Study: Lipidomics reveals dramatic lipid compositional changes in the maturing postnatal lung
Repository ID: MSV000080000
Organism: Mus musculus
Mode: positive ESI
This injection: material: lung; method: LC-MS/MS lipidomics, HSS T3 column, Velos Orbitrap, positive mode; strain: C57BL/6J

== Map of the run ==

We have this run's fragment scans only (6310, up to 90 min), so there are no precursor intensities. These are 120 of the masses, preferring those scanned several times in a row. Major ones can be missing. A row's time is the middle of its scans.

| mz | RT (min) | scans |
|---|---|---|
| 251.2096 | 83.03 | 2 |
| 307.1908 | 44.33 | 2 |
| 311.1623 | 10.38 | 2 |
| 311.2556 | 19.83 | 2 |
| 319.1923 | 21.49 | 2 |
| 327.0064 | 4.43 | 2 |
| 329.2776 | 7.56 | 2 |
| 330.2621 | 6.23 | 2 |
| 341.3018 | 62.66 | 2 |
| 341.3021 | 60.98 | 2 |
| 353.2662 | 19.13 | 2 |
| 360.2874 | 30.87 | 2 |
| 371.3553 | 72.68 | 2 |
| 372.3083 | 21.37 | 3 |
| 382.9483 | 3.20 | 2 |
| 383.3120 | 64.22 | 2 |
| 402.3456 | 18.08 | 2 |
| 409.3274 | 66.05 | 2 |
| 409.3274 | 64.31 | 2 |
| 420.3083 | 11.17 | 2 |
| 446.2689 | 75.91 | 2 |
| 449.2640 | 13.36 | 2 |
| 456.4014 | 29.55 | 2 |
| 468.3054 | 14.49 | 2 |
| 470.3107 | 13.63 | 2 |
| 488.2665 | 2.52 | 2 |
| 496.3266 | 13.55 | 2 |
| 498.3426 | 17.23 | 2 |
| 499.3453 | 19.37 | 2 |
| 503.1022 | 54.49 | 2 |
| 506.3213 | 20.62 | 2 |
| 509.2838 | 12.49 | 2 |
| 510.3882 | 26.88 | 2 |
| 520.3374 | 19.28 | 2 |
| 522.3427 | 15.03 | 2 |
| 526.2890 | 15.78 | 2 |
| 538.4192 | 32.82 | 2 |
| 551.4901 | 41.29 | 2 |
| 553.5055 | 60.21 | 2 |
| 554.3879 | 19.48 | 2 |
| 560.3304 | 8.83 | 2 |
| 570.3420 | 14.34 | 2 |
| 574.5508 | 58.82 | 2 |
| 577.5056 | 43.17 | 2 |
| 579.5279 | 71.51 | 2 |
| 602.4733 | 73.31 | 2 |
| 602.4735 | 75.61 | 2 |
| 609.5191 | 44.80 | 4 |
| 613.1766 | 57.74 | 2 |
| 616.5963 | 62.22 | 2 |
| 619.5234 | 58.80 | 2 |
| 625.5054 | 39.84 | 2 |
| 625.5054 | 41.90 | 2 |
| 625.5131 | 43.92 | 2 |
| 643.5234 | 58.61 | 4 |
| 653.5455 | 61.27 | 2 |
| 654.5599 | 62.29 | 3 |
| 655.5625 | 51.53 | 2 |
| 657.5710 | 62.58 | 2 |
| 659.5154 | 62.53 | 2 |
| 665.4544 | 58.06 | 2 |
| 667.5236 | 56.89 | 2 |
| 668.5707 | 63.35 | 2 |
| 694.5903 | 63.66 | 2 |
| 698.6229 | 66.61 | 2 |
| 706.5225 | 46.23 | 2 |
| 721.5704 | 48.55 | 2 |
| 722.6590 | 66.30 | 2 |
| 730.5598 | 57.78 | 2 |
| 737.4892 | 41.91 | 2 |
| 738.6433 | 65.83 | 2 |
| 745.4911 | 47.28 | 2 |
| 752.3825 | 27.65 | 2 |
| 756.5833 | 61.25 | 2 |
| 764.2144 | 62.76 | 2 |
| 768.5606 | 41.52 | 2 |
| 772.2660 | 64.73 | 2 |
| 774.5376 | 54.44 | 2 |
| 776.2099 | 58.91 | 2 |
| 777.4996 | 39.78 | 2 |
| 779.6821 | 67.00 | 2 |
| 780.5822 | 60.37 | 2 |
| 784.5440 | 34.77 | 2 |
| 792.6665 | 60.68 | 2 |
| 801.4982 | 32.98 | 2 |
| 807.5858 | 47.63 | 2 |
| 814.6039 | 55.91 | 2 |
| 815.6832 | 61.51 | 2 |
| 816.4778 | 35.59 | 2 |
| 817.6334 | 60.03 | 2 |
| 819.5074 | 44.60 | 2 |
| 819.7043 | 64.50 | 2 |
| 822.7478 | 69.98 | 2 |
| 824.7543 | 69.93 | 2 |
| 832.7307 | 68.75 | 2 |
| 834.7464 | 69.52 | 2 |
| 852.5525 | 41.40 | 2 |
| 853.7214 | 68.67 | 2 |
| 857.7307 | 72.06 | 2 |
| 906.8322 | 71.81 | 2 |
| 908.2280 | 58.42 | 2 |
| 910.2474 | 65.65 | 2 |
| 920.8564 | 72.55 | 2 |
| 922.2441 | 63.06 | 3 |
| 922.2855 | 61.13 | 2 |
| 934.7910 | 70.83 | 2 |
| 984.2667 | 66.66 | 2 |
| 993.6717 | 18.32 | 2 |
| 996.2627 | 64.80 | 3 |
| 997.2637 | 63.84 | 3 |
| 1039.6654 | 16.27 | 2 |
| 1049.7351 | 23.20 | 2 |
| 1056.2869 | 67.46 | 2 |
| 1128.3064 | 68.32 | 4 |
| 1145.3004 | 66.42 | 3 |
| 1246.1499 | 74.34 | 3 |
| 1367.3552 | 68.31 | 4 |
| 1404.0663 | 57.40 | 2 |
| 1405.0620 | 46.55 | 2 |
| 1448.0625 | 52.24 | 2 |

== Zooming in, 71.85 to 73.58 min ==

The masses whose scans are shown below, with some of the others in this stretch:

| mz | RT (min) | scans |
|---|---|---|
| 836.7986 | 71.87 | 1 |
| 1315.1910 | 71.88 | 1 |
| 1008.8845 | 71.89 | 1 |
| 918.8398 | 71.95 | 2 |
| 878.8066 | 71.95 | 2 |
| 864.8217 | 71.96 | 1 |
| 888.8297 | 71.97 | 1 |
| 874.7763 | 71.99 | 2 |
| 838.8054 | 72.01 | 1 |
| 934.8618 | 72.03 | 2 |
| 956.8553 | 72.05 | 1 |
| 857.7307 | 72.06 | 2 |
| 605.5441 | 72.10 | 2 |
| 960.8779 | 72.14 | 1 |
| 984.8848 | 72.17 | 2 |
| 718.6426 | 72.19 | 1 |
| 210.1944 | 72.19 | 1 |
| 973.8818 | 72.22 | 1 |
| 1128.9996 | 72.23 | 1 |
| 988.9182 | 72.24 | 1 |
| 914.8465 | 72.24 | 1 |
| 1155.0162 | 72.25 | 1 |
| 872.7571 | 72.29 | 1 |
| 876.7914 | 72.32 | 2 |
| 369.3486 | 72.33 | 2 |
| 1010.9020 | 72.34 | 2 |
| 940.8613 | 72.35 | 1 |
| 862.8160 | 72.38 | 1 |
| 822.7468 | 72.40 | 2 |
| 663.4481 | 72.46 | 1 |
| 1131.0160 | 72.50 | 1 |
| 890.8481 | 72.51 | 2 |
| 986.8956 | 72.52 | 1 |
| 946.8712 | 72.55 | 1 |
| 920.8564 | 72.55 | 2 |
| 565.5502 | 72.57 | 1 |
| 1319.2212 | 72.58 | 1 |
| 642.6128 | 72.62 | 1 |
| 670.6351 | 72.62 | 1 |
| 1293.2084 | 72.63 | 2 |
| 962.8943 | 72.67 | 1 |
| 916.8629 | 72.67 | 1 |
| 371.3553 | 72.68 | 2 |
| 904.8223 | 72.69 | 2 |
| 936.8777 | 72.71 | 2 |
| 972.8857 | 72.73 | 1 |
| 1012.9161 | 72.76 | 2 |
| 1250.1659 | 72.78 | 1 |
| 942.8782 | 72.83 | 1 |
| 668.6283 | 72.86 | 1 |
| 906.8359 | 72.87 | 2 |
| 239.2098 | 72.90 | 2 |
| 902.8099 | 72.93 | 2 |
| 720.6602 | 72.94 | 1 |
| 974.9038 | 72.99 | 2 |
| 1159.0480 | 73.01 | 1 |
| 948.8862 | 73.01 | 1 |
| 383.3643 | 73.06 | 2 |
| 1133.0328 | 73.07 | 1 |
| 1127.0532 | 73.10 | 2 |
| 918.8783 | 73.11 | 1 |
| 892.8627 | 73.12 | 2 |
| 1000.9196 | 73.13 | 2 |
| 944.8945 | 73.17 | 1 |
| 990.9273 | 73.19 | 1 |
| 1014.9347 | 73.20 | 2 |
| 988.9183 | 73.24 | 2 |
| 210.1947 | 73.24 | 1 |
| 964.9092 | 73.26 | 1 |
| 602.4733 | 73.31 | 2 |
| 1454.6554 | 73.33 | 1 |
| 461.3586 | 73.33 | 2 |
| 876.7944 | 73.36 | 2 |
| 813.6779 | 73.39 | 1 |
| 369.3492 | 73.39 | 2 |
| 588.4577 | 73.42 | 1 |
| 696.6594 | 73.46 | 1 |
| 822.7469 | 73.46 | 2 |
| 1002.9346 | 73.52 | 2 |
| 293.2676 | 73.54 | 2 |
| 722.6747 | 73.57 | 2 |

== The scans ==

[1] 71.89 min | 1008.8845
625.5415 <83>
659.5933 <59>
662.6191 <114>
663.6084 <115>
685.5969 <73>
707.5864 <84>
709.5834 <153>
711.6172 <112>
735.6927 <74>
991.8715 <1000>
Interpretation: Best ion formula, uncertain: C65H118NO6+.

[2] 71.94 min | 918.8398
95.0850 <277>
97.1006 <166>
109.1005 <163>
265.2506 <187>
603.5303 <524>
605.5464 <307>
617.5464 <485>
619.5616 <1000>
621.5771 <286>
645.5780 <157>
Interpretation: Level 3: TG 55:2 | C58H108O6 | [M+NH4]+. Only the total of carbons and double bonds is known.
Annotated peaks:
  645.5780 = C42H77O4+
  621.5771 = C40H77O4+
  619.5616 = C40H75O4+
  617.5464 = C40H73O4+
  605.5464 = C39H73O4+
  603.5303 = C39H71O4+
  265.2506 = C18H33O+
  109.1005 = C8H13+
  97.1006 = C7H13+
  95.0850 = C7H11+

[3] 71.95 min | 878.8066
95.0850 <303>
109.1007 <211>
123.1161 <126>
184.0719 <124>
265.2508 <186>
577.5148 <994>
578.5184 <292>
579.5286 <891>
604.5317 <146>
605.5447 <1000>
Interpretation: triacylglycerol; TG 52:1; C55H104O6; [M+NH4]+.
Annotated peaks:
  605.5447 = C39H73O4+
  577.5148 = C37H69O4+
  265.2508 = C18H33O+
  123.1161 = C9H15+
  109.1007 = C8H13+
  95.0850 = C7H11+

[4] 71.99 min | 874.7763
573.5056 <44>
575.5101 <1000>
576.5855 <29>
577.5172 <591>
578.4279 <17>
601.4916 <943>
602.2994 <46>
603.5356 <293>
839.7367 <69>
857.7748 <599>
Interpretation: Ion formula C55H104NO6+; adduct and structure open. Likely class: Glycerolipids.
Annotated peaks:
  857.7748 = C55H103NO5+•
  577.5172 = C37H69O4+
  573.5056 = C34H69O6+

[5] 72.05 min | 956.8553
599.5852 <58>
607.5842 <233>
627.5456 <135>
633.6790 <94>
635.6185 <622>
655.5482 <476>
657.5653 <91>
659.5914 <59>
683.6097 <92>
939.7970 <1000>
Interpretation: Best ion formula, uncertain: C61H114NO6+.
Annotated peaks:
  659.5914 = C43H79O4+
  655.5482 = C42H73NO4+•

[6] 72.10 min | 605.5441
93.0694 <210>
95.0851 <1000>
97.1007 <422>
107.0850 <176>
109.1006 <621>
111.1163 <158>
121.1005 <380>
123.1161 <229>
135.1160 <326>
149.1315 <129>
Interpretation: C39H73O4+; most likely C39H74O5 as [M+H-H2O]+. No structure assigned. Likely class: Glycerolipids.
Annotated peaks:
  149.1315 = C11H17+
  135.1160 = C10H15+
  123.1161 = C9H15+
  121.1005 = C9H13+
  111.1163 = C8H15+
  109.1006 = C8H13+
  107.0850 = C8H11+
  97.1007 = C7H13+
  95.0851 = C7H11+
  93.0694 = C7H9+

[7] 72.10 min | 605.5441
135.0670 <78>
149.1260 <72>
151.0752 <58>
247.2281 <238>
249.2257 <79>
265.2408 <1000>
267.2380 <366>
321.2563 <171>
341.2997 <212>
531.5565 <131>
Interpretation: Ion formula C39H73O4+; adduct and structure open. This scan alone may not settle the call.

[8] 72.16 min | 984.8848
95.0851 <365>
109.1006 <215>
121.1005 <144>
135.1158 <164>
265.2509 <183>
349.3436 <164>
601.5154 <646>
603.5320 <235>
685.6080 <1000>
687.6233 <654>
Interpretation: Lipid: TG 60:4 (C63H114O6, [M+NH4]+). Only the total of carbons and double bonds is known.
Annotated peaks:
  687.6233 = C45H83O4+
  685.6080 = C45H81O4+
  603.5320 = C39H71O4+
  601.5154 = C39H69O4+
  349.3436 = C24H45O+
  265.2509 = C18H33O+
  135.1158 = C10H15+
  121.1005 = C9H13+
  109.1006 = C8H13+
  95.0851 = C7H11+

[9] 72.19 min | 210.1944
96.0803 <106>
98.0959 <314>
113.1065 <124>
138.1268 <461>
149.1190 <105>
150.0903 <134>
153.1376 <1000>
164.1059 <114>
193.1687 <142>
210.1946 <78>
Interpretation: C12H24N3+; most likely C12H23N3 as [M+H]+. No structure assigned.
Annotated peaks:
  210.1946 = C12H24N3+ (precursor)
  193.1687 = C12H21N2+ loss of NH3
  153.1376 = C9H17N2+ loss of C3H7N
  149.1190 = C10H15N+•
  138.1268 = C9H16N+ loss of C3H8N2
  113.1065 = C6H13N2+ loss of C6H11N
  98.0959 = C6H12N+
  96.0803 = C6H10N+

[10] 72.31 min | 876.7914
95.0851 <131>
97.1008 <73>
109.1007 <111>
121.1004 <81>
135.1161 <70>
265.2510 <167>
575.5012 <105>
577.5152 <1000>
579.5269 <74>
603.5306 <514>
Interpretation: triacylglycerol; TG 52:2; C55H102O6; [M+NH4]+. Sum composition; the individual chains are not resolved.
Annotated peaks:
  603.5306 = C39H71O4+
  577.5152 = C37H69O4+
  575.5012 = C37H67O4+
  265.2510 = C18H33O+
  135.1161 = C10H15+
  121.1004 = C9H13+
  109.1007 = C8H13+
  97.1008 = C7H13+
  95.0851 = C7H11+

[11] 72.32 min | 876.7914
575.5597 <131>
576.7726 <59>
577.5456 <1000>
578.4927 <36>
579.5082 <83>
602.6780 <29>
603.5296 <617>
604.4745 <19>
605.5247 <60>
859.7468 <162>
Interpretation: Best ion formula, uncertain: C55H106NO6+.

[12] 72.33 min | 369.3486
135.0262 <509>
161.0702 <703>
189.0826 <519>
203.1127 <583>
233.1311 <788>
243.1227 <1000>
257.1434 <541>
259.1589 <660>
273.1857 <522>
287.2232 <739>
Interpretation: Ion formula C27H45+; adduct and structure open. This scan alone may not settle the call. Some main peaks are unassigned, so the spectrum may be mixed.

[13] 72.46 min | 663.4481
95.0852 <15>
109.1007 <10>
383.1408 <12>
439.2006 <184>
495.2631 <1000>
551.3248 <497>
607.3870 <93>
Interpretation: Tris(2,4-di-tert-butylphenyl)phosphate, C42H63O4P, [M+H]+, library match (level 2). SMILES CC(C)(C)c1ccc(OP(=O)(Oc2ccc(C(C)(C)C)cc2C(C)(C)C)Oc2ccc(C(C)(C)C)cc2C(C)(C)C)c(C(C)(C)C)c1 Stereochemistry is not determined. Belongs to Organic phosphoric acids and derivatives.
Annotated peaks:
  607.3870 = C38H56O4P+ loss of C4H8
  551.3248 = C34H48O4P+
  495.2631 = C30H40O4P+
  439.2006 = C26H32O4P+

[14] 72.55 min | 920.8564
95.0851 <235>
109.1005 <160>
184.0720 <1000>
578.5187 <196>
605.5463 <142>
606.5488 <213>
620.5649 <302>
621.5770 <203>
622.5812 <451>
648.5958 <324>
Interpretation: Level 3: TG 55:1 | C58H110O6 | [M+NH4]+.
Annotated peaks:
  621.5770 = C40H77O4+
  605.5463 = C39H73O4+
  109.1005 = C8H13+
  95.0851 = C7H11+

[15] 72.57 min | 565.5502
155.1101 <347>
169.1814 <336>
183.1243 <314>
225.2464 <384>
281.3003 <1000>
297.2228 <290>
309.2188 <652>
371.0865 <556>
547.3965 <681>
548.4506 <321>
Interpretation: Not annotated.

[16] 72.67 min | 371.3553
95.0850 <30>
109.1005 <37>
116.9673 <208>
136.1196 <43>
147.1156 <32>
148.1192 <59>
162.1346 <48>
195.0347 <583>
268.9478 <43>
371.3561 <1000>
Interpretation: By mass alone: 147.1156 C11H15+, 109.1005 C8H13+, 95.0850 C7H11+.

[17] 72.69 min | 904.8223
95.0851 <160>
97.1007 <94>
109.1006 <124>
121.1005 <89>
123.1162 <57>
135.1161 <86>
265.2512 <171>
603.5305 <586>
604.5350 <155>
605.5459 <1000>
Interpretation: Level 3: TG 54:2 | C57H106O6 | [M+NH4]+. Only the total of carbons and double bonds is known.
Annotated peaks:
  605.5459 = C39H73O4+
  603.5305 = C39H71O4+
  265.2512 = C18H33O+
  135.1161 = C10H15+
  123.1162 = C9H15+
  121.1005 = C9H13+
  109.1006 = C8H13+
  97.1007 = C7H13+
  95.0851 = C7H11+

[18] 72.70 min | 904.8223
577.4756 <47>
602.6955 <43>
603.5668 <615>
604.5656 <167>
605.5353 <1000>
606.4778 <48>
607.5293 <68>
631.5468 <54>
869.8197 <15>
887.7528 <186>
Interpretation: Ion formula C57H110NO6+; adduct and structure open. Likely class: Glycerolipids.
Annotated peaks:
  607.5293 = C38H71O5+
  605.5353 = C38H71NO4+•
  604.5656 = C39H74NO3+
  603.5668 = C40H75O3+

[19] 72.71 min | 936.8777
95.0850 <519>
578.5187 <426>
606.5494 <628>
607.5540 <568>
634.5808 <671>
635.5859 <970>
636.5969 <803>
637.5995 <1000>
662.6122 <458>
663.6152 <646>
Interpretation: By mass alone: 95.0850 C7H11+.

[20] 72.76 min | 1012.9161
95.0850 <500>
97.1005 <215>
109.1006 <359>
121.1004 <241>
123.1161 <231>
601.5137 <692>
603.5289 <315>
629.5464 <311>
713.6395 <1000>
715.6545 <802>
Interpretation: Level 3: TG 62:4 | C65H118O6 | [M+NH4]+. Only the total of carbons and double bonds is known.
Annotated peaks:
  715.6545 = C47H87O4+
  713.6395 = C47H85O4+
  629.5464 = C41H73O4+
  603.5289 = C39H71O4+
  601.5137 = C39H69O4+
  123.1161 = C9H15+
  121.1004 = C9H13+
  109.1006 = C8H13+
  97.1005 = C7H13+
  95.0850 = C7H11+

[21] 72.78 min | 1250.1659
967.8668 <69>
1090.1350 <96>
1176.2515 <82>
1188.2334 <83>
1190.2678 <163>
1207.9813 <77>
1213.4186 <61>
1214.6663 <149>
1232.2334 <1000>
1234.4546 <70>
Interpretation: Best ion formula, uncertain: C86H153O4+. Another ion of the same compound would help confirm this.

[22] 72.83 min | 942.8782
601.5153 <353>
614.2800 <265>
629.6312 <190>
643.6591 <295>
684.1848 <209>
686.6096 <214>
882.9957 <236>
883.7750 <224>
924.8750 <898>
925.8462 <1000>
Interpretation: Best ion formula, uncertain: C61H116NO5+.

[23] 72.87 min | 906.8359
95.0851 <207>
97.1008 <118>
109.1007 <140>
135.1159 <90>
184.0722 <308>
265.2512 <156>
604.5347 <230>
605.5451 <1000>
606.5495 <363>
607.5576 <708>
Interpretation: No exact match. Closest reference: TG 54:2 ([M+NH4]+ 904.8328), shifted by +2.0157 (+H2). So [M+NH4]+ of C57H108O6. The link is tentative.
Annotated peaks:
  605.5451 = C39H73O4+
  265.2512 = C18H33O+
  135.1159 = C10H15+
  109.1007 = C8H13+
  97.1008 = C7H13+
  95.0851 = C7H11+

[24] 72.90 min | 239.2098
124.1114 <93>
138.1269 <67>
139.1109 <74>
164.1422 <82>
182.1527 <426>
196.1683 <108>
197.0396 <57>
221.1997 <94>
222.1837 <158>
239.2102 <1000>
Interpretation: C14H27N2O+; most likely C14H26N2O as [M+H]+. No structure assigned.
Annotated peaks:
  239.2102 = C14H27N2O+ (precursor)
  222.1837 = C14H24NO+ loss of NH3
  221.1997 = C14H25N2+ loss of H2O
  196.1683 = C12H22NO+ loss of C2H5N
  182.1527 = C11H20NO+ loss of C3H7N
  164.1422 = C11H18N+ loss of C3H9NO
  139.1109 = C9H15O+
  138.1269 = C9H16N+
  124.1114 = C8H14N+

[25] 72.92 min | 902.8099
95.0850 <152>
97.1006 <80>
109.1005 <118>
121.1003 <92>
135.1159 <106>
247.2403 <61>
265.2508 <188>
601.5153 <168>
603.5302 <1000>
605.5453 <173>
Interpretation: Level 3: TG 54:3 | C57H104O6 | [M+NH4]+.
Annotated peaks:
  605.5453 = C39H73O4+
  603.5302 = C39H71O4+
  601.5153 = C39H69O4+
  265.2508 = C18H33O+
  247.2403 = C18H31+
  135.1159 = C10H15+
  121.1003 = C9H13+
  109.1005 = C8H13+
  97.1006 = C7H13+
  95.0850 = C7H11+

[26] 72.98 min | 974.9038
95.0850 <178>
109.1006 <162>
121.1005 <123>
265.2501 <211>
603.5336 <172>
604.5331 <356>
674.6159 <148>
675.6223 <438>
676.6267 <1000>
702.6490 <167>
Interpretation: triacylglycerol; TG 59:2; C62H116O6; [M+NH4]+. Sum composition; the individual chains are not resolved.
Annotated peaks:
  702.6490 = C46H86O4+•
  675.6223 = C44H83O4+
  674.6159 = C44H82O4+•
  603.5336 = C39H71O4+
  265.2501 = C18H33O+
  121.1005 = C9H13+
  109.1006 = C8H13+
  95.0850 = C7H11+

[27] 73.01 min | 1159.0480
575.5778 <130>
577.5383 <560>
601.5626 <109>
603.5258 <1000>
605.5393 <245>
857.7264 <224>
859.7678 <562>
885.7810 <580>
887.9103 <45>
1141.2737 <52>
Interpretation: Ion formula C73H140NO8+; adduct and structure open. Some main peaks are unassigned, so the spectrum may be mixed.

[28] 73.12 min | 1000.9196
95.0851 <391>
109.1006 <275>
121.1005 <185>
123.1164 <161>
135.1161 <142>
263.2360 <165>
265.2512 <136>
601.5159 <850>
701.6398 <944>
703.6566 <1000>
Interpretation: [M+NH4]+ of TG 61:3, C64H118O6 (rule-based lipid annotation). Sum composition; the individual chains are not resolved.
Annotated peaks:
  703.6566 = C46H87O4+
  701.6398 = C46H85O4+
  601.5159 = C39H69O4+
  265.2512 = C18H33O+
  263.2360 = C18H31O+
  135.1161 = C10H15+
  123.1164 = C9H15+
  121.1005 = C9H13+
  109.1006 = C8H13+
  95.0851 = C7H11+

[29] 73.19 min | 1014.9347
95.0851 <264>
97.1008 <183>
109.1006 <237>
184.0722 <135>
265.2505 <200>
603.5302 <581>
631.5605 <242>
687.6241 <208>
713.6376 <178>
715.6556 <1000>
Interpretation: [M+NH4]+ of TG 62:3, C65H120O6 (rule-based lipid annotation). Sum composition; the individual chains are not resolved.
Annotated peaks:
  715.6556 = C47H87O4+
  713.6376 = C47H85O4+
  687.6241 = C45H83O4+
  631.5605 = C41H75O4+
  603.5302 = C39H71O4+
  265.2505 = C18H33O+
  109.1006 = C8H13+
  97.1008 = C7H13+
  95.0851 = C7H11+

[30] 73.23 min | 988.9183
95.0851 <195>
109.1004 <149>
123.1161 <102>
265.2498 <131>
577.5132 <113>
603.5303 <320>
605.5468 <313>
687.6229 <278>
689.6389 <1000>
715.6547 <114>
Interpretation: Lipid: TG 60:2 (C63H118O6, [M+NH4]+). Only the total of carbons and double bonds is known.
Annotated peaks:
  715.6547 = C47H87O4+
  689.6389 = C45H85O4+
  687.6229 = C45H83O4+
  605.5468 = C39H73O4+
  603.5303 = C39H71O4+
  577.5132 = C37H69O4+
  123.1161 = C9H15+
  109.1004 = C8H13+
  95.0851 = C7H11+

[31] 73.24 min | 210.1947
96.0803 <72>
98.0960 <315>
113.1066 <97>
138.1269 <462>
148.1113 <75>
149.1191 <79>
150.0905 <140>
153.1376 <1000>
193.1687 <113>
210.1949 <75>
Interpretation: C12H24N3+; most likely C12H23N3 as [M+H]+. No structure assigned.
Annotated peaks:
  210.1949 = C12H24N3+ (precursor)
  193.1687 = C12H21N2+ loss of NH3
  153.1376 = C9H17N2+ loss of C3H7N
  138.1269 = C9H16N+ loss of C3H8N2
  113.1066 = C6H13N2+ loss of C6H11N
  98.0960 = C6H12N+
  96.0803 = C6H10N+

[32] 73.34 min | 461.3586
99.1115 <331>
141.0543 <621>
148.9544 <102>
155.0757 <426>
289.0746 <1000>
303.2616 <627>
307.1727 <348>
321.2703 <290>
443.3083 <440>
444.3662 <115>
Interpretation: Ion formula C29H49O4+; adduct and structure open. This scan alone may not settle the call. Some main peaks are unassigned, so the spectrum may be mixed.

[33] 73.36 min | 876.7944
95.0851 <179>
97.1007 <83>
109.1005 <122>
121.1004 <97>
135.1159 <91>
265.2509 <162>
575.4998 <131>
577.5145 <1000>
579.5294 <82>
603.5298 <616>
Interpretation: Lipid: TG 52:2 (C55H102O6, [M+NH4]+). Sum composition; the individual chains are not resolved.
Annotated peaks:
  603.5298 = C39H71O4+
  579.5294 = C37H71O4+
  577.5145 = C37H69O4+
  575.4998 = C37H67O4+
  265.2509 = C18H33O+
  135.1159 = C10H15+
  121.1004 = C9H13+
  109.1005 = C8H13+
  97.1007 = C7H13+
  95.0851 = C7H11+

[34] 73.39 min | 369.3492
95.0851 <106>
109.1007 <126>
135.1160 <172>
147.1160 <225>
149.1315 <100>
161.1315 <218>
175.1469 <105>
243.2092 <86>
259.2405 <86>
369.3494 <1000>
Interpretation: Ion formula C27H45+; adduct and structure open. Likely class: Steroids and steroid derivatives.
Annotated peaks:
  369.3494 = C27H45+ (precursor)
  259.2405 = C19H31+
  243.2092 = C18H27+
  175.1469 = C13H19+
  161.1315 = C12H17+
  149.1315 = C11H17+
  147.1160 = C11H15+
  135.1160 = C10H15+
  109.1007 = C8H13+
  95.0851 = C7H11+

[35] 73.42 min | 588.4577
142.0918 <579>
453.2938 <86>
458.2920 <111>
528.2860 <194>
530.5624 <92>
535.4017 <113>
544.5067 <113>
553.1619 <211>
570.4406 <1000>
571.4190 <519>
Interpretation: Best ion formula, uncertain: C36H62NO5+.

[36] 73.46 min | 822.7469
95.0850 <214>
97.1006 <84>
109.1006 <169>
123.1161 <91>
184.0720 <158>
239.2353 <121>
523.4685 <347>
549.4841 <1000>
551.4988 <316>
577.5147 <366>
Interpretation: [M+NH4]+ of TG 48:1, C51H96O6 (rule-based lipid annotation). Sum composition; the individual chains are not resolved.
Annotated peaks:
  577.5147 = C37H69O4+
  551.4988 = C35H67O4+
  549.4841 = C35H65O4+
  523.4685 = C33H63O4+
  239.2353 = C16H31O+
  123.1161 = C9H15+
  109.1006 = C8H13+
  97.1006 = C7H13+
  95.0850 = C7H11+

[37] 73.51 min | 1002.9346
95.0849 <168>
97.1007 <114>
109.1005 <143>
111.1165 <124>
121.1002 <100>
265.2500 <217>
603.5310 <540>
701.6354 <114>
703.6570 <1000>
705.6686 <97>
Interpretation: Lipid: TG 61:2 (C64H120O6, [M+NH4]+). Only the total of carbons and double bonds is known.
Annotated peaks:
  705.6686 = C46H89O4+
  703.6570 = C46H87O4+
  603.5310 = C39H71O4+
  265.2500 = C18H33O+
  121.1002 = C9H13+
  111.1165 = C8H15+
  109.1005 = C8H13+
  97.1007 = C7H13+
  95.0849 = C7H11+

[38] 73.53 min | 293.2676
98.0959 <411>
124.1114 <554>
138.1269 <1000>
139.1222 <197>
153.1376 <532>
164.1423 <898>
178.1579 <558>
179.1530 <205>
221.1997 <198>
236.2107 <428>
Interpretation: C17H33N4+; most likely C17H32N4 as [M+H]+. No structure assigned.
Annotated peaks:
  236.2107 = C14H26N3+ loss of C3H7N
  221.1997 = C14H25N2+ loss of C3H8N2
  179.1530 = C11H19N2+
  178.1579 = C12H20N+
  164.1423 = C11H18N+
  153.1376 = C9H17N2+
  139.1222 = C8H15N2+
  138.1269 = C9H16N+
  124.1114 = C8H14N+
  98.0959 = C6H12N+

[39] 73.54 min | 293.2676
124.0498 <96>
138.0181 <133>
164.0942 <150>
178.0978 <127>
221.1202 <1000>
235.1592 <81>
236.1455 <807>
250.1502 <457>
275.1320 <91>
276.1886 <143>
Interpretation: Ion formula C17H33N4+; adduct and structure open. This scan alone may not settle the call. Some main peaks are unassigned, so the spectrum may be mixed.

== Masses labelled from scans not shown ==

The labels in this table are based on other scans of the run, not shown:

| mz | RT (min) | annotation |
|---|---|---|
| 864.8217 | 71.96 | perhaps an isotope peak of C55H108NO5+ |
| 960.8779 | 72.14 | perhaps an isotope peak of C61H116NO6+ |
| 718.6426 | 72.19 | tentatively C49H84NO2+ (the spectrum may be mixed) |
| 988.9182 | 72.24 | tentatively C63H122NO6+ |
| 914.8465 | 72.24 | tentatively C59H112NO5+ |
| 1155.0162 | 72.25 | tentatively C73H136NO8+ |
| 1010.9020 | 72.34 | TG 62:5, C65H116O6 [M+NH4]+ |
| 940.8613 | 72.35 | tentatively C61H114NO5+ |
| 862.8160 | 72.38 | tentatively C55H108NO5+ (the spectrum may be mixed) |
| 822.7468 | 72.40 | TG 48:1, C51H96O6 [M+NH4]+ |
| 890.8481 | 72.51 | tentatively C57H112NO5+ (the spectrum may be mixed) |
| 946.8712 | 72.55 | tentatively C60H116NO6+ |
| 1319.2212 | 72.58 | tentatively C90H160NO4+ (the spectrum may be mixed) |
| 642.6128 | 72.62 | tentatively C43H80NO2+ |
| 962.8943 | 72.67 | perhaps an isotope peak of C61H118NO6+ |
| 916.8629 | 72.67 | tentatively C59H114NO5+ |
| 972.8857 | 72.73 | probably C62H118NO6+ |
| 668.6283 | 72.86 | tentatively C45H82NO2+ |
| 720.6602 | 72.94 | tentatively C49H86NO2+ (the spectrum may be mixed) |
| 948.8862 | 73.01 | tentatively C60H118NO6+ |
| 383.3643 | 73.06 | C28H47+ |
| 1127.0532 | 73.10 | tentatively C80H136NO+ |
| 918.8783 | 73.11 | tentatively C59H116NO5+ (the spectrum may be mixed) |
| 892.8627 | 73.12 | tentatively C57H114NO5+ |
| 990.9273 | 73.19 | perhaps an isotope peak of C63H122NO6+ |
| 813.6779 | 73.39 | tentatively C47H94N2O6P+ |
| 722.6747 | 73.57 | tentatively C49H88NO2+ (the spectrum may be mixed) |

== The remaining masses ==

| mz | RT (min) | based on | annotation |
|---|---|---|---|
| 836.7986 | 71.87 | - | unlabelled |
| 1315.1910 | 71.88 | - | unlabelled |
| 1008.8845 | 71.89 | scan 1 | tentatively C65H118NO6+ |
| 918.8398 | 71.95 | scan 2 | TG 55:2, C58H108O6 [M+NH4]+ |
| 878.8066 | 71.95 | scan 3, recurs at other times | TG 52:1, C55H104O6 [M+NH4]+ (perhaps background, or a peak's tail) |
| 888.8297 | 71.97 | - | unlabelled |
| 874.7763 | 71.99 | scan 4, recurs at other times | C55H104NO6+ (perhaps background, or a peak's tail) |
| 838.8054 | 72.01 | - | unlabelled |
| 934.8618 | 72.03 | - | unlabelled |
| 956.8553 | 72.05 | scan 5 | tentatively C61H114NO6+ |
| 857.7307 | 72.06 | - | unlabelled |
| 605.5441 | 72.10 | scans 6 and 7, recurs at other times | probably C39H74O5 [M+H-H2O]+ (perhaps background, or a peak's tail) |
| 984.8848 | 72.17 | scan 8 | TG 60:4, C63H114O6 [M+NH4]+ |
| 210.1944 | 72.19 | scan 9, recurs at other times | probably C12H23N3 [M+H]+ (perhaps background, or a peak's tail) |
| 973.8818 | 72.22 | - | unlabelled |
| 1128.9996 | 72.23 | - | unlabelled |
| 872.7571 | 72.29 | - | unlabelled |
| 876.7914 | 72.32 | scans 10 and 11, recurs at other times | TG 52:2, C55H102O6 [M+NH4]+ (perhaps background, or a peak's tail) |
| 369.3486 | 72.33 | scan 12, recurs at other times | probably C27H45+ (the spectrum may be mixed) (perhaps background, or a peak's tail) |
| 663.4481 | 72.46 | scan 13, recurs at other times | putatively Tris(2,4-di-tert-butylphenyl)phosphate, C42H63O4P [M+H]+, usually a lab contaminant (perhaps background, or a peak's tail) |
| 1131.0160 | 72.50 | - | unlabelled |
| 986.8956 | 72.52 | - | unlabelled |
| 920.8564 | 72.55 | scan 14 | TG 55:1, C58H110O6 [M+NH4]+ |
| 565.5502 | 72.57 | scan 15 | unlabelled |
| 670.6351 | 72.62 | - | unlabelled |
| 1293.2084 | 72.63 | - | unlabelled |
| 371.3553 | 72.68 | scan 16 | unlabelled |
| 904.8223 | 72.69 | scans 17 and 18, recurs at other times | TG 54:2, C57H106O6 [M+NH4]+ (perhaps background, or a peak's tail) |
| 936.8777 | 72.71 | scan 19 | unlabelled |
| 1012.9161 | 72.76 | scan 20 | TG 62:4, C65H118O6 [M+NH4]+ |
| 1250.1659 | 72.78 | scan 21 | tentatively C86H153O4+ |
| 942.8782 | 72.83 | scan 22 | tentatively C61H116NO5+ |
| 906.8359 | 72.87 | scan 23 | probably C57H108O6 [M+NH4]+ |
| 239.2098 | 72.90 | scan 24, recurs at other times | probably C14H26N2O [M+H]+ (perhaps background, or a peak's tail) |
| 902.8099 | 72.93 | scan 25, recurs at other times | TG 54:3, C57H104O6 [M+NH4]+ (perhaps background, or a peak's tail) |
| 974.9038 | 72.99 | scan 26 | TG 59:2, C62H116O6 [M+NH4]+ |
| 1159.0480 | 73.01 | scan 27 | probably C73H140NO8+ (the spectrum may be mixed) |
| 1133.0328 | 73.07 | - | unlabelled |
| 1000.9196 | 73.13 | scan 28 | TG 61:3, C64H118O6 [M+NH4]+ |
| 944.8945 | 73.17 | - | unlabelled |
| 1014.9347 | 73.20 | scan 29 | TG 62:3, C65H120O6 [M+NH4]+ |
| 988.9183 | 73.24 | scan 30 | TG 60:2, C63H118O6 [M+NH4]+ |
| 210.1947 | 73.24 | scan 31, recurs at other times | probably C12H23N3 [M+H]+ (perhaps background, or a peak's tail) |
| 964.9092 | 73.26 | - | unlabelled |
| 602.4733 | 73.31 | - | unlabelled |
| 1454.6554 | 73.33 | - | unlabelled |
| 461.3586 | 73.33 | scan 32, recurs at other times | probably C29H49O4+ (the spectrum may be mixed) (perhaps background, or a peak's tail) |
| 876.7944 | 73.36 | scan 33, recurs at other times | TG 52:2, C55H102O6 [M+NH4]+ (perhaps background, or a peak's tail) |
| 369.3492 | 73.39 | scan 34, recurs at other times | C27H45+ (perhaps background, or a peak's tail) |
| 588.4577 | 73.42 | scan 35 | tentatively C36H62NO5+ |
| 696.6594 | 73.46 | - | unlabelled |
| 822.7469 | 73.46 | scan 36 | TG 48:1, C51H96O6 [M+NH4]+ |
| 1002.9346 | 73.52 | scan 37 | TG 61:2, C64H120O6 [M+NH4]+ |
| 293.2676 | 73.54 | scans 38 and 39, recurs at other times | probably C17H32N4 [M+H]+ (perhaps background, or a peak's tail) |